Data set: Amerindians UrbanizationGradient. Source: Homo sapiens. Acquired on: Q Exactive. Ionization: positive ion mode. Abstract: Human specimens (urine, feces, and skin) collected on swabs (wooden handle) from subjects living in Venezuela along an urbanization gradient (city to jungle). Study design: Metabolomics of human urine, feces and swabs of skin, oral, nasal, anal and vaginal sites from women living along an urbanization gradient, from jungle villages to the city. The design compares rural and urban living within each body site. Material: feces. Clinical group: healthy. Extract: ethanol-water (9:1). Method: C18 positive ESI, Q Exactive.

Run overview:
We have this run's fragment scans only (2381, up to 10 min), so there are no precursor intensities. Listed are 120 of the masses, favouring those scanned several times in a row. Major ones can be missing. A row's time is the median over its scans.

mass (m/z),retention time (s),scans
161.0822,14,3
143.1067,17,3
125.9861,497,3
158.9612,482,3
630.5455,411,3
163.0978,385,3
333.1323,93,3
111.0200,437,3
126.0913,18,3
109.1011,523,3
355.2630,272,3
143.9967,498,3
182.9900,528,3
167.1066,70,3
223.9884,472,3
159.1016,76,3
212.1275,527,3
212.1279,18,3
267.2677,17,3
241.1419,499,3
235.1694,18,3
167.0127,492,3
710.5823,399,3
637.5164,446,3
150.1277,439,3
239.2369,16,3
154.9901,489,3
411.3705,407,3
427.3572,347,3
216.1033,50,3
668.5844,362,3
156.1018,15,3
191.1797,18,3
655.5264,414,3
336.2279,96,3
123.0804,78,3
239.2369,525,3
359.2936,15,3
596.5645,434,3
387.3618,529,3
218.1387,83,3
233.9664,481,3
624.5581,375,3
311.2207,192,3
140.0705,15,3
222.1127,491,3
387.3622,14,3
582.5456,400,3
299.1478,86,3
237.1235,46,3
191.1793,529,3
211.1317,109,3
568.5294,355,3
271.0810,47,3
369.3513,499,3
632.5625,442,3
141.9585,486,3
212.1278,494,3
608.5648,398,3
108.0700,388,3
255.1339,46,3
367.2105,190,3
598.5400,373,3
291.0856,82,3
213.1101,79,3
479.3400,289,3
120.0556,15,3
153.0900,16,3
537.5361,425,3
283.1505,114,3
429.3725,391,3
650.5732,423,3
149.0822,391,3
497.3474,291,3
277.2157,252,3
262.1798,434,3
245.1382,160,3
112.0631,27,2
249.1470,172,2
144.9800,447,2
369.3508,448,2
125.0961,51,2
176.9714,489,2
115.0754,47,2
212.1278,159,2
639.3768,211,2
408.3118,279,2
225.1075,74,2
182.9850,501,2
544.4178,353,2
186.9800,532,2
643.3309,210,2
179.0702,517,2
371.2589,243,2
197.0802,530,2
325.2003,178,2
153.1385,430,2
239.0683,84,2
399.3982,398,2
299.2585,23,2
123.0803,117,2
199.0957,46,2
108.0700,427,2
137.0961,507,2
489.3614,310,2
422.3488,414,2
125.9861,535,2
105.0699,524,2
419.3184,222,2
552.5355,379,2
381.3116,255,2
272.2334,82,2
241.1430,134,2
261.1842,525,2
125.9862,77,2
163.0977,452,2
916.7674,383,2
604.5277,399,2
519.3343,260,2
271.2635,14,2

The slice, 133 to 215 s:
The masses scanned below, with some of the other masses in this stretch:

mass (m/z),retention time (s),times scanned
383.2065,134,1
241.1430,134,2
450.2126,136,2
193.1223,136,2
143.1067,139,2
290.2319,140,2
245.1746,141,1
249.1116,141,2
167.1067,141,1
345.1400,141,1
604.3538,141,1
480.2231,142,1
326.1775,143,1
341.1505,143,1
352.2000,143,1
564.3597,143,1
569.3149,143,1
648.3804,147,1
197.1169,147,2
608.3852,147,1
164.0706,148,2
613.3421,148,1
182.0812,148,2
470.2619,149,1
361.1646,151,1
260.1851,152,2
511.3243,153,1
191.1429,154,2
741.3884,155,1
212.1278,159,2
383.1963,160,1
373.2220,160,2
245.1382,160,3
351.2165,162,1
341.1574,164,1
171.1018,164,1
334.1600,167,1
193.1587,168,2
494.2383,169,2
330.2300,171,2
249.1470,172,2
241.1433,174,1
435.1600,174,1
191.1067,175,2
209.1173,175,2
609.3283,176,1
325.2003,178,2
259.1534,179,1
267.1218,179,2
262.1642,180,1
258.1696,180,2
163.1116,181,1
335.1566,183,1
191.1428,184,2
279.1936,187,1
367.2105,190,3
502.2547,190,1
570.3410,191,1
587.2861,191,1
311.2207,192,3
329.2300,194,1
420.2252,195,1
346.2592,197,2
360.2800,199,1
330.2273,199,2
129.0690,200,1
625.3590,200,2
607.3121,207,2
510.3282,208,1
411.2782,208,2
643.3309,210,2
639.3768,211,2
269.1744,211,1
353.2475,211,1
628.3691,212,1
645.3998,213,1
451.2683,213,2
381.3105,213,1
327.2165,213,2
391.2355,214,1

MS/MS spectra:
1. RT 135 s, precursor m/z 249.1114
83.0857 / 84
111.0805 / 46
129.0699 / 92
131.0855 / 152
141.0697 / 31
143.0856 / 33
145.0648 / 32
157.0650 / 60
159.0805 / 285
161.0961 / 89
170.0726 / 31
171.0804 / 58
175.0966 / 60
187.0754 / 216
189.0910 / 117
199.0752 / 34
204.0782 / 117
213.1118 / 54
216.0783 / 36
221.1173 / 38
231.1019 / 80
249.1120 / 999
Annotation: Composition C14H17O4+; not identified further. (p = 1.00).
Assigned peaks: 249.1120 = C14H17O4+ (precursor); 231.1019 = C14H15O3+; 221.1173 = C13H17O3+; 216.0783 = C13H12O3+•; 204.0782 = C12H12O3+•; 199.0752 = C13H11O2+; 189.0910 = C12H13O2+; 187.0754 = C12H11O2+; 171.0804 = C12H11O+; 170.0726 = C12H10O+•; 161.0961 = C11H13O+; 159.0805 = C11H11O+; 157.0650 = C11H9O+; 145.0648 = C10H9O+; 143.0856 = C11H11+; 141.0697 = C11H9+; 131.0855 = C10H11+; 129.0699 = C10H9+; 111.0805 = C7H11O+; 83.0857 = C6H11+

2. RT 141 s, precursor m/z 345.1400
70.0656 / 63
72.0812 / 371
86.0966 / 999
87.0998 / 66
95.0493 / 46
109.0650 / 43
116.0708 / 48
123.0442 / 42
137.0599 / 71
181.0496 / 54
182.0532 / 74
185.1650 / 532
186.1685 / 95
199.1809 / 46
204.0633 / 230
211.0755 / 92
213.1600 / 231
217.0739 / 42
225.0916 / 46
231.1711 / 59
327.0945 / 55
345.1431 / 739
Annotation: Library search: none. No confident formula. Small ions: 86.0966 C5H12N+, 72.0812 C4H10N+, 70.0656 C4H8N+.

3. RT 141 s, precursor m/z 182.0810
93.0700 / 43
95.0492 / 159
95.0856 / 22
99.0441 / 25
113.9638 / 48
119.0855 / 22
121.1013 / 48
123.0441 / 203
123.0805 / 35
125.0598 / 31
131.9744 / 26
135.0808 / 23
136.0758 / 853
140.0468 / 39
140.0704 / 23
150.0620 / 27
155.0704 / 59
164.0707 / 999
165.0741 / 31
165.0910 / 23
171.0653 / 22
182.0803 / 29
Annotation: Composition C9H12NO3+; not identified further. (p = 0.99).
Assigned peaks: 182.0803 = C9H12NO3+ (precursor); 164.0707 = C9H10NO2+; 155.0704 = C8H11O3+; 136.0758 = C8H10NO+; 123.0441 = C7H7O2+; 95.0492 = C6H7O+; 93.0700 = C7H9+

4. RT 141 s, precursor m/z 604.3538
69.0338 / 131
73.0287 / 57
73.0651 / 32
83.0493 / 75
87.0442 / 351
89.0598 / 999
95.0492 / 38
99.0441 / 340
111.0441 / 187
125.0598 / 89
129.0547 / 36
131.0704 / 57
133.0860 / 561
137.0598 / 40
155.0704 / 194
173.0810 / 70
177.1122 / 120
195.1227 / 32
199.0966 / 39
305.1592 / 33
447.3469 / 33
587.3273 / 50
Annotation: C26H54NO14+; most likely C26H50O14 as [M+NH4]+. No structure assigned. (p = 0.97).
Assigned peaks: 587.3273 = C26H51O14+; 177.1122 = C8H17O4+; 173.0810 = C8H13O4+; 155.0704 = C8H11O3+; 137.0598 = C8H9O2+; 131.0704 = C6H11O3+; 125.0598 = C7H9O2+; 111.0441 = C6H7O2+; 99.0441 = C5H7O2+; 89.0598 = C4H9O2+; 87.0442 = C4H7O2+; 83.0493 = C5H7O+; 73.0287 = C3H5O2+; 69.0338 = C4H5O+

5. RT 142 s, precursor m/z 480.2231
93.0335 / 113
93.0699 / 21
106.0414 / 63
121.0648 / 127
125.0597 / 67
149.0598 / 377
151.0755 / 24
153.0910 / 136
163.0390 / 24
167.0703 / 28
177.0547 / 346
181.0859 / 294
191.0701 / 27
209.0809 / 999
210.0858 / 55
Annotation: C24H34NO9+; most likely C24H30O9 as [M+NH4]+. No structure assigned. (p = 0.97).
Assigned peaks: 209.0809 = C11H13O4+; 181.0859 = C10H13O3+; 177.0547 = C10H9O3+; 153.0910 = C9H13O2+; 149.0598 = C9H9O2+; 125.0597 = C7H9O2+; 121.0648 = C8H9O+; 93.0335 = C6H5O+

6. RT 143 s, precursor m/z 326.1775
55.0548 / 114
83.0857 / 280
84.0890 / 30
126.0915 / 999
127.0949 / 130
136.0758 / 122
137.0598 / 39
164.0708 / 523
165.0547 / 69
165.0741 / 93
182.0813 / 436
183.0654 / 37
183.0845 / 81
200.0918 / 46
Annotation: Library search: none. Formula candidates: C17H28NO3S+ 0.54. Top candidate: [M+H]+ of C17H27NO3S. Under C17H28NO3S+: assigned ions: 182.0813 C9H12NO3+, 165.0547 C9H9O3+, 164.0708 C9H10NO2+, 136.0758 C8H10NO+, 126.0915 C7H12NO+, 83.0857 C6H11+, 55.0548 C4H7+.

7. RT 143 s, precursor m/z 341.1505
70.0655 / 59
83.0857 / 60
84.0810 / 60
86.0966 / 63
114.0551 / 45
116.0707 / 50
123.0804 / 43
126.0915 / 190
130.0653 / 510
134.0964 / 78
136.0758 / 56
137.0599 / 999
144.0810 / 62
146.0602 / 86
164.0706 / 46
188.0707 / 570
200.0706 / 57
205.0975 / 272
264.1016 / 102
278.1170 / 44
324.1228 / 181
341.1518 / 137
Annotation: Level 3: C19H20N2O4 | [M+H]+ | COc1cc(CNC(Cc2c[nH]c3ccccc23)C(=O)O)ccc1O or isomer.
Assigned peaks: 341.1518 = C19H21N2O4+ (precursor); 324.1228 = C19H18NO4+; 278.1170 = C18H16NO2+; 264.1016 = C17H14NO2+; 205.0975 = C11H13N2O2+; 188.0707 = C11H10NO2+; 146.0602 = C9H8NO+; 144.0810 = C10H10N+; 137.0599 = C8H9O2+; 130.0653 = C9H8N+

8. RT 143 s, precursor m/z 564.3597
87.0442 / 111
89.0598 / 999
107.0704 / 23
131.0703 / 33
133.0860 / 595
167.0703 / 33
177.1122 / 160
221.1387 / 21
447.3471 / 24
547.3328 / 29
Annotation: Neutral formula C24H50O13 ([M+NH4]+); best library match dodecaethylene glycol, SMILES OCCOCCOCCOCCOCCOCCOCCOCCOCCOCCOCCOCCO. Belongs to Organic oxygen compounds > Organooxygen compounds.
Assigned peaks: 547.3328 = C24H51O13+; 221.1387 = C10H21O5+; 177.1122 = C8H17O4+; 131.0703 = C6H11O3+; 89.0598 = C4H9O2+; 87.0442 = C4H7O2+

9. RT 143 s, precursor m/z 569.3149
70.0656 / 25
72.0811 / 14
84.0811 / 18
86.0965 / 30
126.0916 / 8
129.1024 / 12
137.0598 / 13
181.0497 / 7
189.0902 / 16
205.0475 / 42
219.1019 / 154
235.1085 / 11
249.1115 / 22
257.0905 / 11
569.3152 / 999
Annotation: Elutes with scan 8, and the two masses fit one molecule, C24H50O13, as [M+NH4]+ there and [M+Na]+ here. From this scan alone: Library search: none. No confident formula. Small ions: 86.0965 C5H12N+, 84.0811 C5H10N+, 72.0811 C4H10N+, 70.0656 C4H8N+.

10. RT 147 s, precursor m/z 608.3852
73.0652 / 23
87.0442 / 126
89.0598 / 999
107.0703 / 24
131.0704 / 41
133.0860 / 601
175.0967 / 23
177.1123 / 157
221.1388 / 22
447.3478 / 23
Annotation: [M+NH4]+ of C26H54O14. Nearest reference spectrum HO-PEG13-OH, OCCOCCOCCOCCOCCOCCOCCOCCOCCOCCOCCOCCOCCO; the fit is partial, so an isomer is as likely.
Assigned peaks: 221.1388 = C10H21O5+; 177.1123 = C8H17O4+; 89.0598 = C4H9O2+; 87.0442 = C4H7O2+; 73.0652 = C4H9O+

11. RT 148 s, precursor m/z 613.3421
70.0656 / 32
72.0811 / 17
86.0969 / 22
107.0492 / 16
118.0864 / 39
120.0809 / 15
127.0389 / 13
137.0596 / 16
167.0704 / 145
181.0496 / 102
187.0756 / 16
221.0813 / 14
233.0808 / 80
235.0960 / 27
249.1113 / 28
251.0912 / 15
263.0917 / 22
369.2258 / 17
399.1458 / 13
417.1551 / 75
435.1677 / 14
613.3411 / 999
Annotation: Appears at about the same time as scan 10, and the two masses fit one molecule, C26H54O14, as [M+NH4]+ there and [M+Na]+ here. Going by this scan only: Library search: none. No confident formula. Small ions: 120.0809 C8H10N+, 118.0864 C5H12NO2+, 86.0969 C5H12N+, 72.0811 C4H10N+, 70.0656 C4H8N+.

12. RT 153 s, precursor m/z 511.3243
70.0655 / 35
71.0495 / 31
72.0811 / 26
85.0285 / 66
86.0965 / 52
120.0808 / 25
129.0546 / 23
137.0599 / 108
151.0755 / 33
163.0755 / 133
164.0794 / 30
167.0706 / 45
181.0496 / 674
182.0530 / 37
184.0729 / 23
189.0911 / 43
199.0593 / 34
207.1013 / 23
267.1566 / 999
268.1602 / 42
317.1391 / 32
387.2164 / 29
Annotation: Composition C26H48NaO8+; not identified further. This scan alone may not settle the call. (p = 0.93).
Assigned peaks: 267.1566 = C13H24NaO4+; 189.0911 = C12H13O2+; 181.0496 = C9H9O4+; 167.0706 = C9H11O3+; 163.0755 = C10H11O2+; 137.0599 = C8H9O2+; 85.0285 = C4H5O2+

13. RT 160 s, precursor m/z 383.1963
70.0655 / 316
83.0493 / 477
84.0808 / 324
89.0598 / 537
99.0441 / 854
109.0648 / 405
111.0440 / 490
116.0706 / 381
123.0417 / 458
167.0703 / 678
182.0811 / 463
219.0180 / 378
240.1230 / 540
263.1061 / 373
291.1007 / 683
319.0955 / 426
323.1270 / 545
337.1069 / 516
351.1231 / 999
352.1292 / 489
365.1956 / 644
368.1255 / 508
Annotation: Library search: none. No confident formula. Small ions: 116.0706 C5H10NO2+, 89.0598 C4H9O2+, 84.0808 C5H10N+, 70.0655 C4H8N+.

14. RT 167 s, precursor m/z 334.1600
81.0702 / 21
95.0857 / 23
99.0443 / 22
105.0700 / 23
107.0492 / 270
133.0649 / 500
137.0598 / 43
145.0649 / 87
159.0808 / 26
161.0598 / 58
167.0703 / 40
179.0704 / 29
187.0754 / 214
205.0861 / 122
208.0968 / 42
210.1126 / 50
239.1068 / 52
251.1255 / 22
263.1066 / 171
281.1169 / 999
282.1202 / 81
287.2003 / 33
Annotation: Reads as metal adduct ion. (p = 0.56)

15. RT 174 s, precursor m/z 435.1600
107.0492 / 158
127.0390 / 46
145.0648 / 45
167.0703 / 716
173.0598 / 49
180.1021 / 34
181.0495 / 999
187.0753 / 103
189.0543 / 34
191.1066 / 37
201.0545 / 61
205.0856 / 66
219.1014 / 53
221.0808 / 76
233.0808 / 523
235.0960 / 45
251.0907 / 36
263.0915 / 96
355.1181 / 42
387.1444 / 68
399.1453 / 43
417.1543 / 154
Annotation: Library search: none. Formula candidates: C17H27N2O11+ 0.37; C20H28NaO9+ 0.09.

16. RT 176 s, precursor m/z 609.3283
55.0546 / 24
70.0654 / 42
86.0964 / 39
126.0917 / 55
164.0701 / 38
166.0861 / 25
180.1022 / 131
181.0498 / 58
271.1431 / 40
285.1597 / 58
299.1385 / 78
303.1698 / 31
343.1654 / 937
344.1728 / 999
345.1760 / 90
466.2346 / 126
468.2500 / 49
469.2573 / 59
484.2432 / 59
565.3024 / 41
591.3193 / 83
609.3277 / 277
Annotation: Tentative composition C33H45N4O7+. (p = 0.79). Class: Tetrapyrroles and derivatives.
Assigned peaks: 609.3277 = C33H45N4O7+ (precursor); 591.3193 = C33H43N4O6+; 565.3024 = C31H41N4O6+; 484.2432 = C26H34N3O6+; 469.2573 = C28H37O6+; 468.2500 = C26H34N3O5+; 466.2346 = C26H32N3O5+; 344.1728 = C19H24N2O4+•; 343.1654 = C19H23N2O4+; 299.1385 = C17H19N2O3+; 285.1597 = C17H21N2O2+; 271.1431 = C16H19N2O2+; 180.1022 = C10H14NO2+; 126.0917 = C7H12NO+; 70.0654 = C4H8N+

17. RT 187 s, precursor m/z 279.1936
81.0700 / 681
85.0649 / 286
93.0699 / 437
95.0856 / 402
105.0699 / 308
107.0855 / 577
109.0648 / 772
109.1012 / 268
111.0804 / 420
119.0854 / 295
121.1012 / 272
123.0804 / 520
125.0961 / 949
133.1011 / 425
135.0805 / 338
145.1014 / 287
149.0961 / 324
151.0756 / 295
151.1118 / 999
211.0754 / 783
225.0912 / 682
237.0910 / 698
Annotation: C17H27O3+; most likely C17H26O3 as [M+H]+. No structure assigned. (p = 0.75).
Assigned peaks: 151.1118 = C10H15O+; 151.0756 = C9H11O2+; 149.0961 = C10H13O+; 145.1014 = C11H13+; 135.0805 = C9H11O+; 125.0961 = C8H13O+; 123.0804 = C8H11O+; 119.0854 = C9H11+; 111.0804 = C7H11O+; 109.1012 = C8H13+; 109.0648 = C7H9O+; 107.0855 = C8H11+; 105.0699 = C8H9+; 95.0856 = C7H11+; 93.0699 = C7H9+; 85.0649 = C5H9O+; 81.0700 = C6H9+

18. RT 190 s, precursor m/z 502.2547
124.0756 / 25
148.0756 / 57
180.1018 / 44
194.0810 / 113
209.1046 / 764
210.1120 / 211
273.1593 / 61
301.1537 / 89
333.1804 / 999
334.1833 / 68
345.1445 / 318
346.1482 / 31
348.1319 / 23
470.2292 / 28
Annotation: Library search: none. Formula candidates: C26H36N3O7+ 0.17.

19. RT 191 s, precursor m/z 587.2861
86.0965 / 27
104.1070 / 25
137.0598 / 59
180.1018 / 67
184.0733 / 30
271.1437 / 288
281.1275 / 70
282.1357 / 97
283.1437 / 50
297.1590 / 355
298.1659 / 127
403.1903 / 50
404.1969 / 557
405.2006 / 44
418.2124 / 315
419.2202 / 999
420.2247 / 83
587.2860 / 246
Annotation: C33H39N4O6+; most likely C33H38N4O6 as [M+H]+. No structure assigned. (p = 0.84). Class: Tetrapyrroles and derivatives.
Possible structures for C33H38N4O6 [M+H]+ (probability): 0.20 C=CC1=C(C)C(Cc2[nH]c(C=c3[nH]c(=CC4=NC(=O)C(C)C4=CC)c(C)c3CCC(=O)O)c(CCC(=O)O)c2C)NC1=O; 0.80 other
Assigned peaks: 587.2860 = C33H39N4O6+ (precursor); 418.2124 = C25H28N3O3+; 404.1969 = C24H26N3O3+; 403.1903 = C26H27O4+; 298.1659 = C15H24NO5+; 297.1590 = C18H21N2O2+; 283.1437 = C17H19N2O2+; 281.1275 = C17H17N2O2+; 271.1437 = C16H19N2O2+; 180.1018 = C10H14NO2+; 137.0598 = C8H9O2+

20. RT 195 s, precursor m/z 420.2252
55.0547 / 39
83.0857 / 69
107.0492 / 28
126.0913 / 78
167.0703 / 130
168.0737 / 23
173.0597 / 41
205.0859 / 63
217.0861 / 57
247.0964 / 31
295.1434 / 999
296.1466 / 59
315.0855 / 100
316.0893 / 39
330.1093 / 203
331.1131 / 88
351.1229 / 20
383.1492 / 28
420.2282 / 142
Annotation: Tentative composition C25H30N3O3+. This scan alone may not settle the call. (p = 0.52).
Assigned peaks: 420.2282 = C25H30N3O3+ (precursor); 295.1434 = C18H19N2O2+; 217.0861 = C13H13O3+; 205.0859 = C12H13O3+; 173.0597 = C11H9O2+; 167.0703 = C9H11O3+; 126.0913 = C7H12NO+; 83.0857 = C6H11+

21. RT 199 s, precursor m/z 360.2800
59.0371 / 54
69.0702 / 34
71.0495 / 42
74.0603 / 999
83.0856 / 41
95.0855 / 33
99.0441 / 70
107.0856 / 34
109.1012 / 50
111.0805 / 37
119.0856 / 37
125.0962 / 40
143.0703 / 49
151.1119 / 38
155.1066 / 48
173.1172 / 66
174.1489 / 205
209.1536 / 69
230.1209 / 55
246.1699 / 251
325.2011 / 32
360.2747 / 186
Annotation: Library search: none. No confident formula. Small ions: 109.1012 C8H13+, 74.0603 C3H8NO+.

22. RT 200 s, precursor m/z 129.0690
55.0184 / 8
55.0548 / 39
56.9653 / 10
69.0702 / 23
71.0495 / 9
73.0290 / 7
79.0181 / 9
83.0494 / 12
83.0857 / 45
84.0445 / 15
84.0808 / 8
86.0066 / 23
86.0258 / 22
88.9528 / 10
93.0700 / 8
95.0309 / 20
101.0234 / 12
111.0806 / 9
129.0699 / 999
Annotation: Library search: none. No confident formula. Small ions: 93.0700 C7H9+, 55.0548 C4H7+.

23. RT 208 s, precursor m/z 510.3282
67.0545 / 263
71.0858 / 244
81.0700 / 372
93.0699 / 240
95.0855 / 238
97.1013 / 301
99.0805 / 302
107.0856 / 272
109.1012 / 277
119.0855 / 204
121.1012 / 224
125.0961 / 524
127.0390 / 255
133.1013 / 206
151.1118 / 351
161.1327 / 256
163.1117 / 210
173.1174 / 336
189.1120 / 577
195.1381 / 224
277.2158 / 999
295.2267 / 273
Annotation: C24H48NO10+; most likely C24H44O10 as [M+NH4]+. No structure assigned. (p = 0.88).
Assigned peaks: 277.2158 = C18H29O2+; 195.1381 = C12H19O2+; 189.1120 = C9H17O4+; 173.1174 = C9H17O3+; 163.1117 = C11H15O+; 161.1327 = C12H17+; 151.1118 = C10H15O+; 127.0390 = C6H7O3+; 125.0961 = C8H13O+; 119.0855 = C9H11+; 109.1012 = C8H13+; 107.0856 = C8H11+; 99.0805 = C6H11O+; 97.1013 = C7H13+; 95.0855 = C7H11+; 93.0699 = C7H9+; 81.0700 = C6H9+; 71.0858 = C5H11+; 67.0545 = C5H7+

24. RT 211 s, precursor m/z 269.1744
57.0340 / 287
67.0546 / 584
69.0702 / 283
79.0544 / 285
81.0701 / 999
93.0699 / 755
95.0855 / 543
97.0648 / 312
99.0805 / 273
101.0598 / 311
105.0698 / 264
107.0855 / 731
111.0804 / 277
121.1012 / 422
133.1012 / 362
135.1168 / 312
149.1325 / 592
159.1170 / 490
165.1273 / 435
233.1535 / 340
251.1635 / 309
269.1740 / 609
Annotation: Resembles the [M+H-H2O]+ spectrum of FA 18:2;O3 (m/z 311.2217); the precursor differs by -C3H6. That gives C15H25O4+. Treat the relationship as a lead only.
Assigned peaks: 269.1740 = C15H25O4+ (precursor); 251.1635 = C15H23O3+; 233.1535 = C15H21O2+; 165.1273 = C11H17O+; 159.1170 = C12H15+; 149.1325 = C11H17+; 111.0804 = C7H11O+; 107.0855 = C8H11+; 105.0698 = C8H9+; 97.0648 = C6H9O+; 95.0855 = C7H11+; 93.0699 = C7H9+; 81.0701 = C6H9+; 79.0544 = C6H7+; 69.0702 = C5H9+; 67.0546 = C5H7+

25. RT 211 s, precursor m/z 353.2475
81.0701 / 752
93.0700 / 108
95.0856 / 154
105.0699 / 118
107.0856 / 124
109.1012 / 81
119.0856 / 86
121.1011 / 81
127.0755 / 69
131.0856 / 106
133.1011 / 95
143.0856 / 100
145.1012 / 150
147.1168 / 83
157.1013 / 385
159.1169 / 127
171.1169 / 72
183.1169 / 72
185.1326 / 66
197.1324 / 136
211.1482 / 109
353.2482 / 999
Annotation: Tentative composition C24H33O2+. (p = 0.81).
Assigned peaks: 353.2482 = C24H33O2+ (precursor); 211.1482 = C16H19+; 197.1324 = C15H17+; 185.1326 = C14H17+; 183.1169 = C14H15+; 171.1169 = C13H15+; 159.1169 = C12H15+; 157.1013 = C12H13+; 147.1168 = C11H15+; 145.1012 = C11H13+; 143.0856 = C11H11+; 131.0856 = C10H11+; 127.0755 = C7H11O2+; 119.0856 = C9H11+; 109.1012 = C8H13+; 107.0856 = C8H11+; 105.0699 = C8H9+; 95.0856 = C7H11+; 93.0700 = C7H9+; 81.0701 = C6H9+

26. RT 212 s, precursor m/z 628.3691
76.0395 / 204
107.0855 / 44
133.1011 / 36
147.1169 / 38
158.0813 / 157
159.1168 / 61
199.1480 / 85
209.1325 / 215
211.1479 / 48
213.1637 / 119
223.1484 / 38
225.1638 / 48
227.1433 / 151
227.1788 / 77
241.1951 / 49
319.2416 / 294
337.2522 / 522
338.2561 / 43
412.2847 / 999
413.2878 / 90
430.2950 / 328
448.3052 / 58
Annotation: C32H54NO11+; most likely C32H53NO11 as [M+H]+. No structure assigned. (p = 0.97). Class: Steroids and steroid derivatives.
Possible structures for C32H53NO11 [M+H]+ (probability): 0.08 CC(CCC(=O)NCC(=O)O)C1CCC2C3C(O)CC4CC(OC5OC(CO)C(O)C(O)C5O)CCC4(C)C3CC(O)C12C (in silico); 0.03 CC(CCC(=O)NCC(=O)O)C1CCC2C3C(O)CC4CC(O)CCC4(C)C3CC(OC3OC(CO)C(O)C(O)C3O)C12C (in silico); 0.89 other
Assigned peaks: 448.3052 = C26H42NO5+; 430.2950 = C26H40NO4+; 412.2847 = C23H40O6+•; 337.2522 = C24H33O+; 319.2416 = C24H31+; 241.1951 = C18H25+; 227.1788 = C17H23+; 227.1433 = C16H19O+; 225.1638 = C17H21+; 213.1637 = C16H21+; 211.1479 = C16H19+; 209.1325 = C16H17+; 199.1480 = C15H19+; 159.1168 = C12H15+; 158.0813 = C7H12NO3+; 107.0855 = C8H11+; 76.0395 = C2H6NO2+

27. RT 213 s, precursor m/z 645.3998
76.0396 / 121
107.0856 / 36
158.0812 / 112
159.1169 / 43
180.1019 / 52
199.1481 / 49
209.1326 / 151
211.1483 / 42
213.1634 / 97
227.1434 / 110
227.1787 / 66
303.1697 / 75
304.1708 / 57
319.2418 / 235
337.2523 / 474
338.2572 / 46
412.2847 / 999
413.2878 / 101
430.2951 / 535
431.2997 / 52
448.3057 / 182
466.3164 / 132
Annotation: Comes out with scan 26, and together they fit one molecule, C32H53NO11, as [M+H]+ there and [M+NH4]+ here. That would make the ion C32H57N2O11+.
Possible structures for C32H53NO11 [M+NH4]+ (probability): 0.07 CC(CCC(=O)NCC(=O)O)C1CCC2C3C(O)CC4CC(OC5OC(CO)C(O)C(O)C5O)CCC4(C)C3CC(O)C12C (in silico); 0.04 CC(CCC(=O)NCC(=O)O)C1CCC2C3C(O)CC4CC(O)CCC4(C)C3CC(OC3OC(CO)C(O)C(O)C3O)C12C (in silico); 0.89 other
Assigned peaks: 466.3164 = C26H44NO6+; 448.3057 = C26H42NO5+; 412.2847 = C23H40O6+•; 337.2523 = C24H33O+; 319.2418 = C24H31+; 304.1708 = C21H22NO+; 303.1697 = C17H23N2O3+; 227.1787 = C17H23+; 227.1434 = C16H19O+; 213.1634 = C16H21+; 211.1483 = C16H19+; 209.1326 = C16H17+; 199.1481 = C15H19+; 180.1019 = C10H14NO2+; 159.1169 = C12H15+; 158.0812 = C7H12NO3+; 76.0396 = C2H6NO2+

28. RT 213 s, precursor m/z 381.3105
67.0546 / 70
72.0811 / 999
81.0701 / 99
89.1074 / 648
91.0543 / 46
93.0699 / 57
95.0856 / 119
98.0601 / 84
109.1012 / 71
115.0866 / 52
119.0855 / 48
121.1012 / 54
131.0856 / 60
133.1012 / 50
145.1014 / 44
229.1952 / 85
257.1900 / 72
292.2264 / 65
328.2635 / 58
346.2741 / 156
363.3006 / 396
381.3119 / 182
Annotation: C22H41N2O3+; most likely C22H40N2O3 as [M+H]+. No structure assigned. (p = 0.82).
Possible structures for C22H40N2O3 [M+H]+ (probability): 0.11 CCCCCC(O)C=CC1CCC(=O)C1CCCCC(=O)NCCCCN (in silico); 0.89 other
Assigned peaks: 381.3119 = C22H41N2O3+ (precursor); 363.3006 = C22H39N2O2+; 346.2741 = C22H36NO2+; 328.2635 = C22H34NO+; 292.2264 = C18H30NO2+; 145.1014 = C11H13+; 131.0856 = C10H11+; 119.0855 = C9H11+; 115.0866 = C5H11N2O+; 109.1012 = C8H13+; 98.0601 = C5H8NO+; 95.0856 = C7H11+; 93.0699 = C7H9+; 91.0543 = C7H7+; 89.1074 = C4H13N2+; 81.0701 = C6H9+; 72.0811 = C4H10N+; 67.0546 = C5H7+

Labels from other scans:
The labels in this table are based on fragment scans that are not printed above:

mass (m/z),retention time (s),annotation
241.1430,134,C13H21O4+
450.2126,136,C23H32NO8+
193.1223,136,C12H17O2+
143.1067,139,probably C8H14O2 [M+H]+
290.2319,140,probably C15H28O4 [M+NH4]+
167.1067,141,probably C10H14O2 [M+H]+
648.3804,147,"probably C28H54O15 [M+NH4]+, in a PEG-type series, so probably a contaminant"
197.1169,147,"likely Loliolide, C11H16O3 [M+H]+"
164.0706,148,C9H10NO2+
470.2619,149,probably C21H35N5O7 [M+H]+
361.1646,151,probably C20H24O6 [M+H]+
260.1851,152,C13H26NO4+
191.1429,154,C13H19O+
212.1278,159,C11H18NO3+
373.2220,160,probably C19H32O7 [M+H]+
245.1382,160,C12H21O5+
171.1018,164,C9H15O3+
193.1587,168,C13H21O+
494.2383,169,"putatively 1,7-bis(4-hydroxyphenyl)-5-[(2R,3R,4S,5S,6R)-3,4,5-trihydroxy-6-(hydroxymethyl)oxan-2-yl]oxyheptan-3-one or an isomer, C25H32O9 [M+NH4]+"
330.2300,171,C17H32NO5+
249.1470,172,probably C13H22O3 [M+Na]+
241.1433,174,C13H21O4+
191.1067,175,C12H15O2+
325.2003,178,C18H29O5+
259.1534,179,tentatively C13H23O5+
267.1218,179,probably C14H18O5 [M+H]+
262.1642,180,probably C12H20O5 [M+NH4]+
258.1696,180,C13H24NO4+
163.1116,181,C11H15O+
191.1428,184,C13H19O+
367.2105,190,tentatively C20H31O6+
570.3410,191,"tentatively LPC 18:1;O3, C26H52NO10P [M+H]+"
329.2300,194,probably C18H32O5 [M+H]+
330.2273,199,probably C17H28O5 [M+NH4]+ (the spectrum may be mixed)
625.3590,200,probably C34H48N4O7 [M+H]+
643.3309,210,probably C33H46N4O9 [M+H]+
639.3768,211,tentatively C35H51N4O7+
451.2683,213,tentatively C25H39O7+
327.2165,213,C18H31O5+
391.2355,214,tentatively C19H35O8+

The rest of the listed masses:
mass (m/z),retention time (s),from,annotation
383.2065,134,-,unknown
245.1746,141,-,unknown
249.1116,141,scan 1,C14H17O4+
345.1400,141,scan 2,unknown
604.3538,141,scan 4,"probably C26H50O14 [M+NH4]+, in a PEG-type series, so probably a contaminant"
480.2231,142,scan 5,probably C24H30O9 [M+NH4]+
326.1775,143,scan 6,unknown
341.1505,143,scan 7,"tentatively COc1cc(CNC(Cc2c[nH]c3ccccc23)C(=O)O)ccc1O or an isomer, C19H20N2O4 [M+H]+"
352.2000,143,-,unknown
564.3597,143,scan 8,"putatively dodecaethylene glycol, C24H50O13 [M+NH4]+, usually a lab contaminant"
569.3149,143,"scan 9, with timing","probably [M+Na]+ of the molecule that gives 564.3597 (putatively dodecaethylene glycol), usually a lab contaminant"
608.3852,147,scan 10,"tentatively HO-PEG13-OH or an isomer, C26H54O14 [M+NH4]+, usually a lab contaminant"
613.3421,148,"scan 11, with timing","probably [M+Na]+ of the molecule that gives 608.3852 (tentatively HO-PEG13-OH or an isomer), usually a lab contaminant"
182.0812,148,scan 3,C9H12NO3+
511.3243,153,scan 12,probably C26H48NaO8+
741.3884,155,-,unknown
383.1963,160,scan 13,unknown
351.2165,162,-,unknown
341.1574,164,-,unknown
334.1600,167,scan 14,probably a metal adduct ion
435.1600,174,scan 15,unknown
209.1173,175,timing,probably [M+H-2H2O]+ of the molecule that gives 262.1642 (C12H20O5)
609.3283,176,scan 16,tentatively C33H45N4O7+
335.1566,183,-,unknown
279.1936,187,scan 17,probably C17H26O3 [M+H]+
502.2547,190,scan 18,unknown
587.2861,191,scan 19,probably C33H38N4O6 [M+H]+
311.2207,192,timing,probably [M+H-H2O]+ of the molecule that gives 329.2300 (C18H32O5)
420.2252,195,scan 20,tentatively C25H30N3O3+
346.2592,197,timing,probably [M+NH4]+ of the molecule that gives 329.2300 (C18H32O5)
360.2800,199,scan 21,unknown
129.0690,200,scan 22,unknown
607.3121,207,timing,probably [M+H-2H2O]+ of the molecule that gives 643.3309 (C33H46N4O9)
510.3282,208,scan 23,probably C24H44O10 [M+NH4]+
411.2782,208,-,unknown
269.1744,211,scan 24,C15H25O4+
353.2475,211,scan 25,tentatively C24H33O2+
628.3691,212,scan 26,probably C32H53NO11 [M+H]+
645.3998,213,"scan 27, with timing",probably [M+NH4]+ of the molecule that gives 628.3691 (C32H53NO11)
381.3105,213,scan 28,probably C22H40N2O3 [M+H]+

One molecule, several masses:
- At 143 s, 2 masses probably come from one molecule, putatively dodecaethylene glycol (C24H50O13), usually a lab contaminant: 564.3597 [M+NH4]+ and 569.3149 [M+Na]+.
- At 147 s, 2 masses probably come from one molecule, tentatively HO-PEG13-OH or an isomer (C26H54O14), usually a lab contaminant: 608.3852 [M+NH4]+ and 613.3421 [M+Na]+.
- At 180 s, 2 masses probably come from one molecule, C12H20O5: 262.1642 [M+NH4]+ and 209.1173 [M+H-2H2O]+.
- At 194 s, 3 masses probably come from one molecule, C18H32O5: 329.2300 [M+H]+, 346.2592 [M+NH4]+ and 311.2207 [M+H-H2O]+.
- At 210 s, 2 masses probably come from one molecule, C33H46N4O9: 643.3309 [M+H]+ and 607.3121 [M+H-2H2O]+.
- At 212 s, 2 masses probably come from one molecule, C32H53NO11: 628.3691 [M+H]+ and 645.3998 [M+NH4]+.